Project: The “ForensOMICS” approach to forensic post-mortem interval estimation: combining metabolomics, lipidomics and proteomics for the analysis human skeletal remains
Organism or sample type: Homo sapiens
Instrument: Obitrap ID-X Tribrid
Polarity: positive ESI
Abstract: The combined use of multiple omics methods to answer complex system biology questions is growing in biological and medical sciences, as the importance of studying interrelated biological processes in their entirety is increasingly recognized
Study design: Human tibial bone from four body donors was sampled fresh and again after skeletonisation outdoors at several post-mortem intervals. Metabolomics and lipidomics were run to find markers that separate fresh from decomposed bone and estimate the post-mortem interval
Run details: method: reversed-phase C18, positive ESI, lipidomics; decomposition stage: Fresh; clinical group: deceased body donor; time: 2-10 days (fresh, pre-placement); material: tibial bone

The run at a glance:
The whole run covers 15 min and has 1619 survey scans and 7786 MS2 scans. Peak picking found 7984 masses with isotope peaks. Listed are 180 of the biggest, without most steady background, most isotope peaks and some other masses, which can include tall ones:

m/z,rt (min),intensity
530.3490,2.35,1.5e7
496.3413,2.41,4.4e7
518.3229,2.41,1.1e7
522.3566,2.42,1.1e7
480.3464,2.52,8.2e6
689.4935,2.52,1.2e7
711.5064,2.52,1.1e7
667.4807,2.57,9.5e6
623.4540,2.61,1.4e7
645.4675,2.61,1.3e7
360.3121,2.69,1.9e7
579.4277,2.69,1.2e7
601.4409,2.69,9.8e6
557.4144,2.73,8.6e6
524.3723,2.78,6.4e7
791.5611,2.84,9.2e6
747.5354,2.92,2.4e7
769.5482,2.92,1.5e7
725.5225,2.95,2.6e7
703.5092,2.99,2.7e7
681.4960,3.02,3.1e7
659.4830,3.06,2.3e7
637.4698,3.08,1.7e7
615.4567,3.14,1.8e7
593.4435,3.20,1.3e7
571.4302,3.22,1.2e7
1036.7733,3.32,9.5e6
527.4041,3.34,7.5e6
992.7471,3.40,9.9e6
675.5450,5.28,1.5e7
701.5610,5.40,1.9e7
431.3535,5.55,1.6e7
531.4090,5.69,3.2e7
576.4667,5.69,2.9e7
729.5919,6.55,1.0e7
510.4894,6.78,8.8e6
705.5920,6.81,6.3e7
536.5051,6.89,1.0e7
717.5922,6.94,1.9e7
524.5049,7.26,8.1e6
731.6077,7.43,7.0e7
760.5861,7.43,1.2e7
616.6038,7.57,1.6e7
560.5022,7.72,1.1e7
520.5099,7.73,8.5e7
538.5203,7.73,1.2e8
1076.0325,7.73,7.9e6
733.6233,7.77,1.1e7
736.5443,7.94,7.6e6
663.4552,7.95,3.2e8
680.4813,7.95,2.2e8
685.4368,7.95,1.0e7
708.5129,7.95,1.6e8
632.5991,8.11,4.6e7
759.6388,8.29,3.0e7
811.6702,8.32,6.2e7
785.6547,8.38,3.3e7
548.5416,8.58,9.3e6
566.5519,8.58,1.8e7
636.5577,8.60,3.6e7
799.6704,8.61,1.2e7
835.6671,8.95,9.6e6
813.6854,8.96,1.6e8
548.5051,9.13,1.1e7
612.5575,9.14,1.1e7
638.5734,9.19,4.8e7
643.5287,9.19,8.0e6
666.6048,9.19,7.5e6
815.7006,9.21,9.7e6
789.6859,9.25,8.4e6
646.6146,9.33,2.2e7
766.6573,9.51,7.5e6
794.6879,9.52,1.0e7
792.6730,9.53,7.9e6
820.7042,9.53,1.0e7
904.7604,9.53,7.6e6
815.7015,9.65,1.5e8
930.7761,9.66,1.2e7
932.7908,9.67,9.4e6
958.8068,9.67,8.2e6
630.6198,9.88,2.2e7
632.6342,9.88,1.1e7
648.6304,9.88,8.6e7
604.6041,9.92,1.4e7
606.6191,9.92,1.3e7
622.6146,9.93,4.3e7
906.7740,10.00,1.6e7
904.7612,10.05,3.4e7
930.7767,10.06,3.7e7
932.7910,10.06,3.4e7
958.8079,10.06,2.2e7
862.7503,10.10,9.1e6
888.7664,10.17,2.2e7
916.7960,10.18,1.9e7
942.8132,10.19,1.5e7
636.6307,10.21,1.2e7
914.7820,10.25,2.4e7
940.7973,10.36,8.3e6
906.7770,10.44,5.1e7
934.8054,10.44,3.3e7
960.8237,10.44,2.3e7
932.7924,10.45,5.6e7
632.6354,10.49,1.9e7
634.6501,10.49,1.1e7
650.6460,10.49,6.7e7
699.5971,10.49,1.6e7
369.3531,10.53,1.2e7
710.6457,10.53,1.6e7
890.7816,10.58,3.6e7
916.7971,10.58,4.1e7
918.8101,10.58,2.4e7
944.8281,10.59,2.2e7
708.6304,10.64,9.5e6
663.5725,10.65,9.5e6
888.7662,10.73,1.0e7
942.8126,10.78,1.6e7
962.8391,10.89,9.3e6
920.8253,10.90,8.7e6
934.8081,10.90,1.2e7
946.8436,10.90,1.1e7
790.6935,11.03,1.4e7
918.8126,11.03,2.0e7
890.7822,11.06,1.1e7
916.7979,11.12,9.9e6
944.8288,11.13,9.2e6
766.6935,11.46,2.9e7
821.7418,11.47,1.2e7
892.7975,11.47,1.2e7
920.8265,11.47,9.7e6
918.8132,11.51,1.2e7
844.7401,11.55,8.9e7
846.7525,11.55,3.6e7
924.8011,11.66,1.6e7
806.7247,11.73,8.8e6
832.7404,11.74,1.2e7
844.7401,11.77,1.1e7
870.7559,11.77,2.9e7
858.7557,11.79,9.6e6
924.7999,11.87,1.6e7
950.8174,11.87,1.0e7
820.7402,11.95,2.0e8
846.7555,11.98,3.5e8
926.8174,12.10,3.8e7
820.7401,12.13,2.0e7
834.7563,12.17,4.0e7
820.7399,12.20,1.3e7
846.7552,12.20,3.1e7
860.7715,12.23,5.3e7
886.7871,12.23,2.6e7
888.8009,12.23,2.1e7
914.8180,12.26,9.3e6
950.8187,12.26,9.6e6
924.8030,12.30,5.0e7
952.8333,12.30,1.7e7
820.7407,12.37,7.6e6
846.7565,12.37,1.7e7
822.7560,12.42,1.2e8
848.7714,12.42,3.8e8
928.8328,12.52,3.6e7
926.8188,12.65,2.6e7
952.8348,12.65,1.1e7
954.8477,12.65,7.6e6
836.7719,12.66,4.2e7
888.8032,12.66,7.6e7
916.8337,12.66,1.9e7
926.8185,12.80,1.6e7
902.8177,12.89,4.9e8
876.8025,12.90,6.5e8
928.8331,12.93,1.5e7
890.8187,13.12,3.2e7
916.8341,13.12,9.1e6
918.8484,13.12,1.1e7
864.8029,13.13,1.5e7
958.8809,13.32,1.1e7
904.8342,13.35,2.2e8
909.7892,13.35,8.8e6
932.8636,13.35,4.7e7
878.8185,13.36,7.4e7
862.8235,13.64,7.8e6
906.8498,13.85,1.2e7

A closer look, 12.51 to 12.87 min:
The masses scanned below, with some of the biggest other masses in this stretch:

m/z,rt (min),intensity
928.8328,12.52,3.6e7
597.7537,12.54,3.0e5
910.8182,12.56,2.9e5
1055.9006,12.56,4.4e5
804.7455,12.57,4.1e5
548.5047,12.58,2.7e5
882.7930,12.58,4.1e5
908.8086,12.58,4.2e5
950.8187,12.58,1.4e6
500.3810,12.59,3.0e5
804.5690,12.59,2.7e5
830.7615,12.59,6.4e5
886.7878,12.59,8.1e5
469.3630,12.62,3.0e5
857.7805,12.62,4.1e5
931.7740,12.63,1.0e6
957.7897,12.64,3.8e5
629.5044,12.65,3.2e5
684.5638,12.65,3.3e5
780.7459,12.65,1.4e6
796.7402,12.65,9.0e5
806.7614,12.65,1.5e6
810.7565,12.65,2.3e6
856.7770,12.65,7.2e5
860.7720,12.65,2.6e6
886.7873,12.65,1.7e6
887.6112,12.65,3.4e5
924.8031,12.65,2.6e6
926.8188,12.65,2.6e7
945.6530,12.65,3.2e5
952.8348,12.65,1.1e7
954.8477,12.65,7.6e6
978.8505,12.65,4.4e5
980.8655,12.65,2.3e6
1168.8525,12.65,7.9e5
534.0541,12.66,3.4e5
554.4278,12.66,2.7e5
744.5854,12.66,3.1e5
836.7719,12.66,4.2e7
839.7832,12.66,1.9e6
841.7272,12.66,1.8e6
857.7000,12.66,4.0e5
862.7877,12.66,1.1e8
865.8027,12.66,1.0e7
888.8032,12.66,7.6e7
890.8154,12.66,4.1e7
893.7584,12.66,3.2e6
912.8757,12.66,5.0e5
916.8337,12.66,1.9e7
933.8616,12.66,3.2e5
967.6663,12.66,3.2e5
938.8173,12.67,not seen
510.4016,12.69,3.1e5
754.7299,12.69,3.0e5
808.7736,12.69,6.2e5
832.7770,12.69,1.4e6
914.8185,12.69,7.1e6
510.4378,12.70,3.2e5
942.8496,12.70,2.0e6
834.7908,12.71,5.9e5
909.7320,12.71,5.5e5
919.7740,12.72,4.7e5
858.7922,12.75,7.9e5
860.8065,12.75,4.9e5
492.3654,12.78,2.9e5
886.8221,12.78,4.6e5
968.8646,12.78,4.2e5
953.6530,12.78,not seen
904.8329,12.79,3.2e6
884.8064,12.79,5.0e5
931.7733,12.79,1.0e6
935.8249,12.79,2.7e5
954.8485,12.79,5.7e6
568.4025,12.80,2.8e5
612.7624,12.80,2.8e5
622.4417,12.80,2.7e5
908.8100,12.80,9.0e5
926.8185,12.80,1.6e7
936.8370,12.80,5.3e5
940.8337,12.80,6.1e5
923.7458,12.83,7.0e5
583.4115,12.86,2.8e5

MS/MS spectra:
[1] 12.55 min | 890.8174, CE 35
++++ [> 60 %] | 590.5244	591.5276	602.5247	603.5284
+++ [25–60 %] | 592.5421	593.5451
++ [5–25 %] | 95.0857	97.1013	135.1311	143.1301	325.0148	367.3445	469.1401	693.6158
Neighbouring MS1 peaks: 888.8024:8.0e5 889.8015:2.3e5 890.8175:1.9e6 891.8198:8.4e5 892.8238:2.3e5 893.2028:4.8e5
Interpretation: Composition C56H108NO6+; not identified further.

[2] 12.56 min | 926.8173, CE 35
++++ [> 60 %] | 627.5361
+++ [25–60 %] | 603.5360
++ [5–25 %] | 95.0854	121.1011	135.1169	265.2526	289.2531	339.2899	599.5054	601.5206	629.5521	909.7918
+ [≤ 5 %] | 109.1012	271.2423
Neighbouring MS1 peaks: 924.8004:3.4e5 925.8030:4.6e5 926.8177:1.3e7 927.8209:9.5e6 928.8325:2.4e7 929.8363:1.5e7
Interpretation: [M+NH4]+ of TG 56:5, C59H104O6 (rule-based lipid annotation).
Peak assignments:
  95.0854: C7H11+
  109.1012: C8H13+
  121.1011: C9H13+
  135.1169: C10H15+
  265.2526: C18H33O+
  271.2423: C20H31+
  289.2531: C20H33O+
  339.2899: C21H39O3+
  599.5054: C39H67O4+
  601.5206: C39H69O4+
  603.5360: C39H71O4+
  627.5361: C41H71O4+
  629.5521: C41H73O4+
  909.7918: C59H105O6+ (NH3 lost)

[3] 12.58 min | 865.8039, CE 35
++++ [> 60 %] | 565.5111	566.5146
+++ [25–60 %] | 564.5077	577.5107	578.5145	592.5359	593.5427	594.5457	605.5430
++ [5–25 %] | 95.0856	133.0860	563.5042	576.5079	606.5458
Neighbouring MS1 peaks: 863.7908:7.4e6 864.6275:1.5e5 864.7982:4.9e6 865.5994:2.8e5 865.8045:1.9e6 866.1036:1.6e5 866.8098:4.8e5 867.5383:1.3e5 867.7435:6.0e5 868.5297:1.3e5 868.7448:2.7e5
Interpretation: Ion formula probably C54H106NO6+. The selected precursor is its M+1 isotope peak.

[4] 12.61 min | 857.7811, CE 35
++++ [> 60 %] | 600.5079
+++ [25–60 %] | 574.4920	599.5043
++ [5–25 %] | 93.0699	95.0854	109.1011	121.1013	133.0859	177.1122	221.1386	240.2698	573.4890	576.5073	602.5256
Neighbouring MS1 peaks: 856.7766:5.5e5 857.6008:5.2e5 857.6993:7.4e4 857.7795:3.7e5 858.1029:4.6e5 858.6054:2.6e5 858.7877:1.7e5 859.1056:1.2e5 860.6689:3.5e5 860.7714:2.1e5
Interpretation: Composition C55H102NO5+; not identified further. The selected precursor is its M+1 isotope peak. The spectrum may be mixed.

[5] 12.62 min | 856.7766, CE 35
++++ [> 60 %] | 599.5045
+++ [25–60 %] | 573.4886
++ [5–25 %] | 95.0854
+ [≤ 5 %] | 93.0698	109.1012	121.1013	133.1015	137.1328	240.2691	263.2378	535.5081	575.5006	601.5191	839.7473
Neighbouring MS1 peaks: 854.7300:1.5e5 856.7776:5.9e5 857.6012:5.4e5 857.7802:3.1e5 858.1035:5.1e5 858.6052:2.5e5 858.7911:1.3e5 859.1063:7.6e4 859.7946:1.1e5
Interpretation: C55H102NO5+; most likely C55H98O5 as [M+NH4]+. No structure assigned. Likely class: Glycerolipids.
Peak assignments:
  95.0854: C7H11+
  240.2691: C16H34N+
  573.4886: C37H65O4+
  599.5045: C39H67O4+
  601.5191: C39H69O4+

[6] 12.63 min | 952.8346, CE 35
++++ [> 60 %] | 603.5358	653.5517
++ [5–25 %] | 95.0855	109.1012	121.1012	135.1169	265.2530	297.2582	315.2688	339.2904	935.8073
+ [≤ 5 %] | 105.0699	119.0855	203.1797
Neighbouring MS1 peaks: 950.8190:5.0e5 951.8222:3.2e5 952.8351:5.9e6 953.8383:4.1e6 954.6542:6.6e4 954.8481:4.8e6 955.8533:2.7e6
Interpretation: [M+NH4]+ of TG 58:6, C61H106O6 (rule-based lipid annotation).
Peak assignments:
  95.0855: C7H11+
  105.0699: C8H9+
  109.1012: C8H13+
  119.0855: C9H11+
  121.1012: C9H13+
  135.1169: C10H15+
  203.1797: C15H23+
  265.2530: C18H33O+
  297.2582: C22H33+
  315.2688: C22H35O+
  339.2904: C21H39O3+
  603.5358: C39H71O4+
  653.5517: C43H73O4+
  935.8073: C61H107O6+ (NH3 lost)

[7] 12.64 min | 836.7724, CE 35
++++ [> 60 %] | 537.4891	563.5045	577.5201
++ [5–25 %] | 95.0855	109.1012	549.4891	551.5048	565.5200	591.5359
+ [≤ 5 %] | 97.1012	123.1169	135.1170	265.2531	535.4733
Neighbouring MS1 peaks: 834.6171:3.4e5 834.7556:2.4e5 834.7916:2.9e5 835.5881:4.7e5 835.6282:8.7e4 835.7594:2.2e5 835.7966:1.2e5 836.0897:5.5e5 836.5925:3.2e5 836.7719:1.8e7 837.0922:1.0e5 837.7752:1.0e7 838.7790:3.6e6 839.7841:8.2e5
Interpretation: triacylglycerol; TG 49:1; C52H98O6; [M+NH4]+.
Peak assignments:
  95.0855: C7H11+
  97.1012: C7H13+
  109.1012: C8H13+
  537.4891: C34H65O4+
  549.4891: C35H65O4+
  551.5048: C35H67O4+
  563.5045: C36H67O4+
  565.5200: C36H69O4+
  577.5201: C37H69O4+
  591.5359: C38H71O4+

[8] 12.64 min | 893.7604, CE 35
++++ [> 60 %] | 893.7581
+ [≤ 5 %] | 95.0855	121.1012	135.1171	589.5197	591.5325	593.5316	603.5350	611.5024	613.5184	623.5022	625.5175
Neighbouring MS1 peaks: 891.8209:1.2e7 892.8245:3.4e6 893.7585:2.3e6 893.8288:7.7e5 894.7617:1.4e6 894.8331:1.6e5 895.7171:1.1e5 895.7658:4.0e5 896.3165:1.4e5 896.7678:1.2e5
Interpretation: C56H102NaO6+; most likely C56H102O6 as [M+Na]+. No structure assigned. Likely class: Glycerolipids.
Peak assignments:
  95.0855: C7H11+
  121.1012: C9H13+
  135.1171: C10H15+
  589.5197: C38H69O4+
  591.5325: C36H72NaO4+
  593.5316: C41H69O2+
  623.5022: C39H68NaO4+
  893.7581: C56H102NaO6+ precursor

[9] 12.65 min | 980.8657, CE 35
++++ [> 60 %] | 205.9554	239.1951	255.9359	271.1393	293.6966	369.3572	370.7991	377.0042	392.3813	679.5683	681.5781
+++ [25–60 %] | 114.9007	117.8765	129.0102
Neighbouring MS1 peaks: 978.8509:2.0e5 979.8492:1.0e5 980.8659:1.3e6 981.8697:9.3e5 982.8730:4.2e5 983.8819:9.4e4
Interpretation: Ion formula probably C63H114NO6+. Much of the strong signal is not assigned to this ion.

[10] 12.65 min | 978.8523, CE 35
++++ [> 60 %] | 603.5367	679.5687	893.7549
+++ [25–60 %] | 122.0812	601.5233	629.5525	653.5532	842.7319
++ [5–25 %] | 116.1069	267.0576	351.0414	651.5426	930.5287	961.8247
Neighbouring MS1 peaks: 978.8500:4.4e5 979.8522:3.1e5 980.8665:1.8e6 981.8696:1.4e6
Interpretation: Composition C63H112NO6+; not identified further. Likely class: Glycerolipids.
Peak assignments:
  601.5233: C42H67NO+•
  603.5367: C39H71O4+
  629.5525: C41H73O4+
  651.5426: C39H73NO6+•
  653.5532: C43H73O4+
  679.5687: C45H75O4+
  961.8247: C63H109O6+ (NH3 lost)

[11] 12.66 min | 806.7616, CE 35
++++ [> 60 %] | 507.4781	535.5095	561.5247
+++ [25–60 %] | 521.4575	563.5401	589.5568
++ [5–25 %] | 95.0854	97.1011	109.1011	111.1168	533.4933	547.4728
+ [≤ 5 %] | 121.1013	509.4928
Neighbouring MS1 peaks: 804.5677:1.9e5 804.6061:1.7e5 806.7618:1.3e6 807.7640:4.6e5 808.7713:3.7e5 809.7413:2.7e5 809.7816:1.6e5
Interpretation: Ion formula probably C51H100NO5+.
Peak assignments:
  95.0854: C7H11+
  97.1011: C7H13+
  109.1011: C8H13+
  111.1168: C8H15+
  507.4781: C33H63O3+
  521.4575: C33H61O4+
  533.4933: C35H65O3+
  535.5095: C35H67O3+
  561.5247: C37H69O3+
  563.5401: C37H71O3+
  589.5568: C39H73O3+

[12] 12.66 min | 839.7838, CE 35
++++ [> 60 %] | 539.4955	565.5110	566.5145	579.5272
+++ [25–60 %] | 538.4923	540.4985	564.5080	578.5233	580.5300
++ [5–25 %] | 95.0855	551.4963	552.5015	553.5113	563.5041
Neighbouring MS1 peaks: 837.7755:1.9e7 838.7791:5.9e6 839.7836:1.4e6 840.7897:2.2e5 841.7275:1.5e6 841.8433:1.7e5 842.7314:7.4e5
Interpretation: Composition C51H103N2O6+; not identified further. Another ion of the same compound would help confirm this.

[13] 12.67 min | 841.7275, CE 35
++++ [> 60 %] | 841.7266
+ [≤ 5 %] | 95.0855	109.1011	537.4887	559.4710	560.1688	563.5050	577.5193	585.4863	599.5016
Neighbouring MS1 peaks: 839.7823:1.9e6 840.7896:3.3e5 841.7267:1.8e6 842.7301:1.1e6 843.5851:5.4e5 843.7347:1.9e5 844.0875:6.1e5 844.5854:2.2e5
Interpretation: Comes out with scan 7, and the two masses fit one molecule, C52H98O6, as [M+NH4]+ there and [M+Na]+ here. So this ion is probably C52H98NaO6+.
Peak assignments:
  95.0855: C7H11+
  109.1011: C8H13+
  537.4887: C34H65O4+
  563.5050: C36H67O4+
  577.5193: C37H69O4+
  585.4863: C36H66NaO4+
  599.5016: C37H68NaO4+
  841.7266: C52H98NaO6+ precursor

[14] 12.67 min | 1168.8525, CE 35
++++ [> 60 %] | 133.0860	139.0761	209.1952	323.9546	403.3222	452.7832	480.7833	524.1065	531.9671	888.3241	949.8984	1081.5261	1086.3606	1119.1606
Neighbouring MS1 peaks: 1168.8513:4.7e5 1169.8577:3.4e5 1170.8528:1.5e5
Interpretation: Ion formula probably C58H122NO21+. A better scan would help confirm this. Much of the strong signal is not assigned to this ion.

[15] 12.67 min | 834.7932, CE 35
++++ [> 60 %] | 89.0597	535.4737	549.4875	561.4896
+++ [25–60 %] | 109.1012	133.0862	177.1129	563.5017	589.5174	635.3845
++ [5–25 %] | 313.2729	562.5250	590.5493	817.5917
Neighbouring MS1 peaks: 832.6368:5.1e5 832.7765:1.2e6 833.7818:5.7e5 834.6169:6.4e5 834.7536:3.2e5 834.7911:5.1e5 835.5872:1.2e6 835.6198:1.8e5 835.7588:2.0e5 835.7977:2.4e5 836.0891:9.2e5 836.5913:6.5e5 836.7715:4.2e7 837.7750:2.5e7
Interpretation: Ion formula probably C53H104NO5+. The spectrum may be mixed.
Peak assignments:
  109.1012: C8H13+
  313.2729: C19H37O3+
  535.4737: C34H63O4+
  549.4875: C35H65O4+
  563.5017: C36H67O4+
  590.5493: C38H72NO3+

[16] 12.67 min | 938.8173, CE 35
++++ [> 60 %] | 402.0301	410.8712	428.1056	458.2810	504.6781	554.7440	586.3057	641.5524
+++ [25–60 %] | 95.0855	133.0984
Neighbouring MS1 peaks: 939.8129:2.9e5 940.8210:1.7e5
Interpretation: Composition C60H108NO6+; not identified further.

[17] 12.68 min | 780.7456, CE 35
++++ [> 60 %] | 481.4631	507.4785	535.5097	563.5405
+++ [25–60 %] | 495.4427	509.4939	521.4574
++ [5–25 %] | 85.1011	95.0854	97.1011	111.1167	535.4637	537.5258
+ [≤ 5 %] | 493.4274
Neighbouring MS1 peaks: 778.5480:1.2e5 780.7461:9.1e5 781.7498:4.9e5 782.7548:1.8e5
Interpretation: C49H98NO5+; most likely C49H94O5 as [M+NH4]+. No structure assigned. Likely class: Glycerolipids.
Peak assignments:
  85.1011: C6H13+
  95.0854: C7H11+
  97.1011: C7H13+
  111.1167: C8H15+
  481.4631: C31H61O3+
  495.4427: C31H59O4+
  507.4785: C33H63O3+
  509.4939: C33H65O3+
  535.5097: C35H67O3+
  537.5258: C35H69O3+
  563.5405: C37H71O3+

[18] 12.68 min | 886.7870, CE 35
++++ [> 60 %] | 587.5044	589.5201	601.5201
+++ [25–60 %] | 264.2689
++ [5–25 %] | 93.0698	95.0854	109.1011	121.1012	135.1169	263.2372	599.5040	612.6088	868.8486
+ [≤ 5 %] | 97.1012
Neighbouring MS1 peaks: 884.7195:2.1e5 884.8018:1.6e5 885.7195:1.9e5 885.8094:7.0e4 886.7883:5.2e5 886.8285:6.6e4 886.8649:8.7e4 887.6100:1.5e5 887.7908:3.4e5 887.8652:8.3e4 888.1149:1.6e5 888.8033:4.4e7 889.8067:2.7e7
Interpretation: Composition C56H104NO6+; not identified further. Likely class: Glycerolipids.
Peak assignments:
  93.0698: C7H9+
  95.0854: C7H11+
  97.1012: C7H13+
  109.1011: C8H13+
  121.1012: C9H13+
  135.1169: C10H15+
  263.2372: C18H31O+
  264.2689: C18H34N+
  587.5044: C38H67O4+
  589.5201: C38H69O4+
  599.5040: C39H67O4+
  601.5201: C39H69O4+
  612.6088: C42H78NO+

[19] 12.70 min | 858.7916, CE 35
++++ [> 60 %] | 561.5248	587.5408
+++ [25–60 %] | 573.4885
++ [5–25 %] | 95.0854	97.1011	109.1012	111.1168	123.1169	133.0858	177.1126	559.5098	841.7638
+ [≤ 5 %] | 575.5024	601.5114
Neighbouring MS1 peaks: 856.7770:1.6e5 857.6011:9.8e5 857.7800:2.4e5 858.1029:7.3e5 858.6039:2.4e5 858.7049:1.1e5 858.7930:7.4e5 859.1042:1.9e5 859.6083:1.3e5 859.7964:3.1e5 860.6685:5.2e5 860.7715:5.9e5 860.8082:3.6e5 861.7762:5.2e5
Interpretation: Ion formula probably C55H104NO5+.
Peak assignments:
  95.0854: C7H11+
  97.1011: C7H13+
  109.1012: C8H13+
  111.1168: C8H15+
  123.1169: C9H15+
  559.5098: C37H67O3+
  561.5248: C37H69O3+
  573.4885: C37H65O4+
  575.5024: C37H67O4+
  587.5408: C39H71O3+
  841.7638: C55H101O5+ (NH3 lost)

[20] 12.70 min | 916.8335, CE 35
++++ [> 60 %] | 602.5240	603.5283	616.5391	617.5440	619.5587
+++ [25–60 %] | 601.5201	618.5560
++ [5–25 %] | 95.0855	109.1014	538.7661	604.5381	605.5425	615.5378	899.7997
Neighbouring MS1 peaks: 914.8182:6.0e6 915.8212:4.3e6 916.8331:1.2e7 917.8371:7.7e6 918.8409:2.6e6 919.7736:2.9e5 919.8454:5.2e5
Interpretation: Composition C58H110NO6+; not identified further.

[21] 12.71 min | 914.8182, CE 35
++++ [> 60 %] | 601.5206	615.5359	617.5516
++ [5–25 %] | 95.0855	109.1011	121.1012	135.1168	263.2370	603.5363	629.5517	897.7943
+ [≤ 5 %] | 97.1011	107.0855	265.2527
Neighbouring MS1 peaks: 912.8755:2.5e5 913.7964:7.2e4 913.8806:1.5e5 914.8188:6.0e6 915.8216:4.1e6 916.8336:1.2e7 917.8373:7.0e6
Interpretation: [M+NH4]+ of TG 55:4, C58H104O6 (rule-based lipid annotation).
Peak assignments:
  95.0855: C7H11+
  97.1011: C7H13+
  107.0855: C8H11+
  109.1011: C8H13+
  121.1012: C9H13+
  135.1168: C10H15+
  263.2370: C18H31O+
  265.2527: C18H33O+
  601.5206: C39H69O4+
  603.5363: C39H71O4+
  615.5359: C40H71O4+
  617.5516: C40H73O4+
  629.5517: C41H73O4+
  897.7943: C58H105O6+ (NH3 lost)

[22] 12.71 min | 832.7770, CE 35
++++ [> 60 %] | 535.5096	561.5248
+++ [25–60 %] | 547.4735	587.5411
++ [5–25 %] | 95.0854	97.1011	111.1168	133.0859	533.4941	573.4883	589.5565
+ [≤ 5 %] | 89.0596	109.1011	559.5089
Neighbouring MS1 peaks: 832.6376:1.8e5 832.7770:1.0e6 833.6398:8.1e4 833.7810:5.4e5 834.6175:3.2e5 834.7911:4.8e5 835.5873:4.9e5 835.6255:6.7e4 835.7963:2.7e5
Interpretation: Ion formula probably C53H102NO5+.
Peak assignments:
  95.0854: C7H11+
  97.1011: C7H13+
  109.1011: C8H13+
  111.1168: C8H15+
  533.4941: C35H65O3+
  535.5096: C35H67O3+
  547.4735: C35H63O4+
  559.5089: C37H67O3+
  561.5248: C37H69O3+
  587.5411: C39H71O3+
  589.5565: C39H73O3+

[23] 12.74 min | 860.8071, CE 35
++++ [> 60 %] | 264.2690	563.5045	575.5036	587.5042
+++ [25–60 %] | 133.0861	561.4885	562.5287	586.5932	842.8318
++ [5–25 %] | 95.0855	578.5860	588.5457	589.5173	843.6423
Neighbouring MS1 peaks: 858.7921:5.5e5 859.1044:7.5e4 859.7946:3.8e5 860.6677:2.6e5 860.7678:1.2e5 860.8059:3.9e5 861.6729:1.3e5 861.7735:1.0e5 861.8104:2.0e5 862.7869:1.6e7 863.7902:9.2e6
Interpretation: Ion formula probably C55H106NO5+. Another ion of the same compound would help confirm this.
Peak assignments:
  95.0855: C7H11+
  264.2690: C18H34N+
  561.4885: C36H65O4+
  563.5045: C36H67O4+
  575.5036: C37H67O4+
  578.5860: C38H76NO2+
  586.5932: C40H76NO+
  588.5457: C39H72O3+•
  589.5173: C38H69O4+

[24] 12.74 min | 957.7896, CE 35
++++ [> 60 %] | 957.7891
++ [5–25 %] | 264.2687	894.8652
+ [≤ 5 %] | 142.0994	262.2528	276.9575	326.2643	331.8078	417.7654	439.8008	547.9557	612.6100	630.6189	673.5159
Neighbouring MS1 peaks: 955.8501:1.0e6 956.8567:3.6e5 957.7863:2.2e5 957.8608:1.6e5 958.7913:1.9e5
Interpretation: Composition C61H106NaO6+; not identified further. Another ion of the same compound would help confirm this.

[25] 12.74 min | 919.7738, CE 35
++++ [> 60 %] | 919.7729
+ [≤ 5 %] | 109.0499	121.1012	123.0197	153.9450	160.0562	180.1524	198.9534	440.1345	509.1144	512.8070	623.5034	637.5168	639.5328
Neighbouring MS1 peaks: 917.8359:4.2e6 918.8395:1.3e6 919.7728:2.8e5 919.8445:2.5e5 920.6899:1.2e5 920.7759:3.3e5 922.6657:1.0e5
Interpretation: Appears at about the same time as scan 21, and together they fit one molecule, C58H104O6, as [M+NH4]+ there and [M+Na]+ here. That would make the ion C58H104NaO6+.

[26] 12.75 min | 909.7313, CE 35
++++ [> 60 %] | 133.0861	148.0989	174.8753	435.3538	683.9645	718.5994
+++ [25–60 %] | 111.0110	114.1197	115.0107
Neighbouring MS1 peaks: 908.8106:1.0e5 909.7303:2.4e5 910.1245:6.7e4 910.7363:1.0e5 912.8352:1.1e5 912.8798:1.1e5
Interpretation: Comes out with scan 8, and together they fit one molecule, C56H102O6, as [M+Na]+ there and [M+K]+ here. That would make the ion C56H102KO6+.

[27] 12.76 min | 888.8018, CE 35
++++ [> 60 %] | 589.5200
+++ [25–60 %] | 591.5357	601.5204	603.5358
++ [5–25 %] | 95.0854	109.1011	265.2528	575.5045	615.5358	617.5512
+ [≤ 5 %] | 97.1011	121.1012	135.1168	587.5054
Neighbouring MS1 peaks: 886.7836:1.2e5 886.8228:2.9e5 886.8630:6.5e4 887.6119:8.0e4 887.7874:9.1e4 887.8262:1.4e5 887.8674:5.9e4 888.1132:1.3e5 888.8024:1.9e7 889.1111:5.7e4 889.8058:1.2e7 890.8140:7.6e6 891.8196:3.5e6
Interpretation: Comes out with scan 8, and together they fit one molecule, C56H102O6, as [M+Na]+ there and [M+NH4]+ here. triacylglycerol; TG 53:3; C56H102O6; [M+NH4]+.
Peak assignments:
  95.0854: C7H11+
  97.1011: C7H13+
  109.1011: C8H13+
  121.1012: C9H13+
  135.1168: C10H15+
  265.2528: C18H33O+
  575.5045: C37H67O4+
  587.5054: C38H67O4+
  589.5200: C38H69O4+
  591.5357: C38H71O4+
  601.5204: C39H69O4+
  603.5358: C39H71O4+
  615.5358: C40H71O4+
  617.5512: C40H73O4+

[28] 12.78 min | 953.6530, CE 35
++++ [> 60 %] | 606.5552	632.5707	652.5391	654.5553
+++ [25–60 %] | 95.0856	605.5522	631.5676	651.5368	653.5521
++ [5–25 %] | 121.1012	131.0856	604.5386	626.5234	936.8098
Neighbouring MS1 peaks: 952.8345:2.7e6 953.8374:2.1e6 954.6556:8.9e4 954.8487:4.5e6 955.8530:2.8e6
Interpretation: Probably PI 44:4, C53H95O13P, as [M+H-H2O]+. A better scan would help confirm this.
Peak assignments:
  95.0856: C7H11+
  121.1012: C9H13+
  131.0856: C10H11+
  605.5522: C39H73O4+
  631.5676: C41H75O4+
  651.5368: C43H71O4+
  653.5521: C43H73O4+

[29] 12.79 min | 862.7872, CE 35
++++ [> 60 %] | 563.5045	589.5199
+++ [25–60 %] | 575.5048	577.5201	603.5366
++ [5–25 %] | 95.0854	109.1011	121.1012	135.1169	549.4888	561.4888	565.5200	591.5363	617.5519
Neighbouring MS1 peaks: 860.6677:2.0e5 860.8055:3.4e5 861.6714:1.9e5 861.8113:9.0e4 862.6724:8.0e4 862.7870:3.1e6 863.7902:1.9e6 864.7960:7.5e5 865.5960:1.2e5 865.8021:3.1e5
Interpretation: triacylglycerol; TG 51:2; C54H100O6; [M+NH4]+.
Peak assignments:
  95.0854: C7H11+
  109.1011: C8H13+
  121.1012: C9H13+
  135.1169: C10H15+
  549.4888: C35H65O4+
  561.4888: C36H65O4+
  563.5045: C36H67O4+
  565.5200: C36H69O4+
  575.5048: C37H67O4+
  577.5201: C37H69O4+
  589.5199: C38H69O4+
  591.5363: C38H71O4+
  603.5366: C39H71O4+
  617.5519: C40H73O4+

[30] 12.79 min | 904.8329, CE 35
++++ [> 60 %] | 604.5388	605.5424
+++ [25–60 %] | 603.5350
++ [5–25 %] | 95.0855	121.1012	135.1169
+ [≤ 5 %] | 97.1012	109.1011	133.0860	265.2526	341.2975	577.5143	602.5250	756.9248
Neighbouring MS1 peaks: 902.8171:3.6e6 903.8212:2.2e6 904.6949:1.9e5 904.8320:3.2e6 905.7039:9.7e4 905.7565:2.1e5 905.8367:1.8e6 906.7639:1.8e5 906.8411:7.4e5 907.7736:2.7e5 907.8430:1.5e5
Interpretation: Composition C57H110NO6+; not identified further. A better scan would help confirm this.

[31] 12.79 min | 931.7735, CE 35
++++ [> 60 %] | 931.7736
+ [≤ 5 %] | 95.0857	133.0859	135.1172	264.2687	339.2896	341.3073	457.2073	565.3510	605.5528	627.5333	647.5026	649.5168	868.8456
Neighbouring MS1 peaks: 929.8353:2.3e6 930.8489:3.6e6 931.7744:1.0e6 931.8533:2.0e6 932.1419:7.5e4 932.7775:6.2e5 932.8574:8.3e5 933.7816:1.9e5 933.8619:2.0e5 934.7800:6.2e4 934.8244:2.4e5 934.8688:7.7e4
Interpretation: C59H104NaO6+; most likely C59H104O6 as [M+Na]+. No structure assigned. Likely class: Glycerolipids.
Peak assignments:
  95.0857: C7H11+
  135.1172: C10H15+
  339.2896: C21H39O3+
  565.3510: C33H50NaO6+
  605.5528: C39H73O4+
  647.5026: C41H68NaO4+
  931.7736: C59H104NaO6+ precursor

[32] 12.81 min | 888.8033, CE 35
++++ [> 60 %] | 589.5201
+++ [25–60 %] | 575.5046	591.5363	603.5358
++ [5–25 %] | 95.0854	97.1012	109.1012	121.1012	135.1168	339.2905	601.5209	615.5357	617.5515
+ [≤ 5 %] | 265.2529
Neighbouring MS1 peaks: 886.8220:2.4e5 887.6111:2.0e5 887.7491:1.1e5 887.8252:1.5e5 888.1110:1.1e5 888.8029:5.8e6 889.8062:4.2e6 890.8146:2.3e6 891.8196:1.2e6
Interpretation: Elutes with scan 8, and the two masses fit one molecule, C56H102O6, as [M+Na]+ there and [M+NH4]+ here. Lipid: TG 53:3 (C56H102O6, [M+NH4]+).
Peak assignments:
  95.0854: C7H11+
  97.1012: C7H13+
  109.1012: C8H13+
  121.1012: C9H13+
  135.1168: C10H15+
  265.2529: C18H33O+
  339.2905: C21H39O3+
  575.5046: C37H67O4+
  589.5201: C38H69O4+
  591.5363: C38H71O4+
  601.5209: C39H69O4+
  603.5358: C39H71O4+
  615.5357: C40H71O4+
  617.5515: C40H73O4+

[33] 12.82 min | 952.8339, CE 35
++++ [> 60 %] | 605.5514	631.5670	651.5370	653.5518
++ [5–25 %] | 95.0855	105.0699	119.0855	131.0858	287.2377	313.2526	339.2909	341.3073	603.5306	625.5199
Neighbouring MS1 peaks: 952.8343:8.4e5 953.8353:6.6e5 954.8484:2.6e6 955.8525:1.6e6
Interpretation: Ion formula probably C61H110NO6+.
Peak assignments:
  95.0855: C7H11+
  105.0699: C8H9+
  119.0855: C9H11+
  131.0858: C10H11+
  287.2377: C20H31O+
  313.2526: C22H33O+
  339.2909: C24H37N+•
  341.3073: C24H39N+•
  605.5514: C39H73O4+
  625.5199: C41H69O4+
  631.5670: C41H75O4+
  651.5370: C43H71O4+
  653.5518: C43H73O4+

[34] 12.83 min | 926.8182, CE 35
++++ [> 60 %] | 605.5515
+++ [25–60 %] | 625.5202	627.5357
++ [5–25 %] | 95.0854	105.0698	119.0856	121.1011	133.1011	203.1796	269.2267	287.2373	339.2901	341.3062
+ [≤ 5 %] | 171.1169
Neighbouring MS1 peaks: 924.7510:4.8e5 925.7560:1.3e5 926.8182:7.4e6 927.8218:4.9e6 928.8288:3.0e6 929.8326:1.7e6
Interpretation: Elutes with scan 31, and the two masses fit one molecule, C59H104O6, as [M+Na]+ there and [M+NH4]+ here. That would make the ion C59H108NO6+.
Peak assignments:
  95.0854: C7H11+
  105.0698: C8H9+
  119.0856: C9H11+
  121.1011: C9H13+
  203.1796: C15H23+
  269.2267: C20H29+
  287.2373: C20H31O+
  339.2901: C21H39O3+
  341.3062: C21H41O3+
  605.5515: C39H73O4+
  625.5202: C41H69O4+
  627.5357: C41H71O4+

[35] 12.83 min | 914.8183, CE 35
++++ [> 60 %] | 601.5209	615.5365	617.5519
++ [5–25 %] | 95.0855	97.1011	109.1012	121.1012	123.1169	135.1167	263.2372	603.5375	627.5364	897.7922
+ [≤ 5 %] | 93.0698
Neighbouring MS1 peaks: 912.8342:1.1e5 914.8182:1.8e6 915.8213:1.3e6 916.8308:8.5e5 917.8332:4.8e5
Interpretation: Level 3: TG 55:4 | C58H104O6 | [M+NH4]+.
Peak assignments:
  93.0698: C7H9+
  95.0855: C7H11+
  97.1011: C7H13+
  109.1012: C8H13+
  121.1012: C9H13+
  123.1169: C9H15+
  135.1167: C10H15+
  263.2372: C18H31O+
  601.5209: C39H69O4+
  615.5365: C40H71O4+
  617.5519: C40H73O4+
  627.5364: C41H71O4+
  897.7922: C58H105O6+ (NH3 lost)

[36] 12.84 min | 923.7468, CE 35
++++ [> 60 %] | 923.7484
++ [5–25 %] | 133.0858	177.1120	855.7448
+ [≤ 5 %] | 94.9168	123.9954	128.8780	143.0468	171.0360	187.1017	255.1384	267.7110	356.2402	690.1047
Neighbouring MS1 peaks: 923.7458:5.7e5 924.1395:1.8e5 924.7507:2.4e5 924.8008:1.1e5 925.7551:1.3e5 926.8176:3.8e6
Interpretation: Ion formula probably C57H104KO6+.
Peak assignments:
  143.0468: C5H12KO2+
  255.1384: C17H19O2+
  855.7448: C55H99O6+ (C2H5K lost)
  923.7484: C57H104KO6+ precursor

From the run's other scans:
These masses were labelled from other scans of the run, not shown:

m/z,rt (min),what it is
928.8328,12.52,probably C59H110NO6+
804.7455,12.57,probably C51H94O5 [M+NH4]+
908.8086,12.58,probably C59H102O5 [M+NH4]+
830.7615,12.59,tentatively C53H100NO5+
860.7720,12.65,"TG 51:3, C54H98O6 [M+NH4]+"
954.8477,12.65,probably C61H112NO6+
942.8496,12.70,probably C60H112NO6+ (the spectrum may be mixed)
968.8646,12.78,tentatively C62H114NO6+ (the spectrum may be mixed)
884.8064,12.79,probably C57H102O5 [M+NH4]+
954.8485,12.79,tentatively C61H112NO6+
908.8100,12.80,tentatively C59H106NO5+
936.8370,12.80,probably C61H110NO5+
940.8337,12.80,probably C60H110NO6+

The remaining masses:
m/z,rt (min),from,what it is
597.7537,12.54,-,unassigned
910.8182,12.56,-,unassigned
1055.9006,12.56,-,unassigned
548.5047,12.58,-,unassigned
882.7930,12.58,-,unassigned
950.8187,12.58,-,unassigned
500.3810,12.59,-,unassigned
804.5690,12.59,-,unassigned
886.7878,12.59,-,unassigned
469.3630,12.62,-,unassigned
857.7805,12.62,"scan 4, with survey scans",probably an isotope peak of 856.7770
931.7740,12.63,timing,probably [M+Na]+ of the molecule that gives 926.8188 (TG 56:5)
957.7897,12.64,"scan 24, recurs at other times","probably C61H106NaO6+ (perhaps background, or a peak's tail)"
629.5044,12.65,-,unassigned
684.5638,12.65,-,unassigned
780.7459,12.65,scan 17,probably C49H94O5 [M+NH4]+
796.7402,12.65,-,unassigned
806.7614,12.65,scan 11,tentatively C51H100NO5+
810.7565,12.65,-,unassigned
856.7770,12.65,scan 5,probably C55H98O5 [M+NH4]+
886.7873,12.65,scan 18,C56H104NO6+
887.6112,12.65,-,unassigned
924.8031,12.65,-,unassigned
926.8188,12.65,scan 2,"TG 56:5, C59H104O6 [M+NH4]+"
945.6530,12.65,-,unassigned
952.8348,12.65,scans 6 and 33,"TG 58:6, C61H106O6 [M+NH4]+"
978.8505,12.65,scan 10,C63H112NO6+
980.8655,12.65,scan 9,tentatively C63H114NO6+ (the spectrum may be mixed)
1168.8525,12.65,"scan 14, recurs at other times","tentatively C58H122NO21+ (the spectrum may be mixed) (perhaps background, or a peak's tail)"
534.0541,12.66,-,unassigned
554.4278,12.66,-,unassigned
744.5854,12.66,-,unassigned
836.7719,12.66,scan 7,"TG 49:1, C52H98O6 [M+NH4]+"
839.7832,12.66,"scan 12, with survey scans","probably an isotope peak of 836.7719, and not the ion that its scan alone suggests"
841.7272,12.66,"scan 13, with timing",probably [M+Na]+ of the molecule that gives 836.7719 (TG 49:1)
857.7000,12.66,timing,probably [M+K]+ of the molecule that gives 836.7719 (TG 49:1)
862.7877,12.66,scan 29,"TG 51:2, C54H100O6 [M+NH4]+"
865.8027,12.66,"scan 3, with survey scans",probably an isotope peak of 862.7877
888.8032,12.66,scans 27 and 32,"TG 53:3, C56H102O6 [M+NH4]+"
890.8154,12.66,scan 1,probably C56H108NO6+
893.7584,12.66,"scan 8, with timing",probably [M+Na]+ of the molecule that gives 888.8032 (TG 53:3)
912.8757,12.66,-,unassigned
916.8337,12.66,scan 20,probably C58H110NO6+
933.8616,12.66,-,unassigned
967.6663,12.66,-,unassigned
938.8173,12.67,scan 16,"probably C60H108NO6+ (not in the survey scan, so doubtful)"
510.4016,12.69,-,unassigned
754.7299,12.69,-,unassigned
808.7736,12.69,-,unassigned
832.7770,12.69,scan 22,tentatively C53H102NO5+
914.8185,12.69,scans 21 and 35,"TG 55:4, C58H104O6 [M+NH4]+"
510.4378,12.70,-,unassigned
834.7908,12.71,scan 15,tentatively C53H104NO5+ (the spectrum may be mixed)
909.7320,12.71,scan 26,probably C56H102KO6+ (the spectrum may be mixed)
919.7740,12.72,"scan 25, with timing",probably [M+Na]+ of the molecule that gives 914.8185 (TG 55:4)
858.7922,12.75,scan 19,tentatively C55H104NO5+
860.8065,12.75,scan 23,tentatively C55H106NO5+
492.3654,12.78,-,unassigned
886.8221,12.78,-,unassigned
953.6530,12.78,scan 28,"likely PI 44:4, C53H95O13P [M+H-H2O]+ (not in the survey scan, so doubtful)"
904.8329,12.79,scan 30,probably C57H110NO6+
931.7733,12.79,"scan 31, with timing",probably [M+Na]+ of the molecule that gives 926.8185 (C59H104O6)
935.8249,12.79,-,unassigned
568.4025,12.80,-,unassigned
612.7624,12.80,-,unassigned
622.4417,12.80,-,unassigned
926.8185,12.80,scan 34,probably C59H104O6 [M+NH4]+
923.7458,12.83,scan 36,tentatively C57H104KO6+
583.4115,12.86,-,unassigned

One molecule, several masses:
- At 12.65 min, 2 masses probably come from one molecule, TG 56:5 (C59H104O6): 926.8188 [M+NH4]+ and 931.7740 [M+Na]+.
- At 12.66 min, 2 masses probably come from one molecule, TG 53:3 (C56H102O6): 888.8032 [M+NH4]+ and 893.7584 [M+Na]+.
- At 12.66 min, 3 masses probably come from one molecule, TG 49:1 (C52H98O6): 836.7719 [M+NH4]+, 841.7272 [M+Na]+ and 857.7000 [M+K]+.
- At 12.69 min, 2 masses probably come from one molecule, TG 55:4 (C58H104O6): 914.8185 [M+NH4]+ and 919.7740 [M+Na]+.
- At 12.80 min, 2 masses probably come from one molecule, C59H104O6: 926.8185 [M+NH4]+ and 931.7733 [M+Na]+.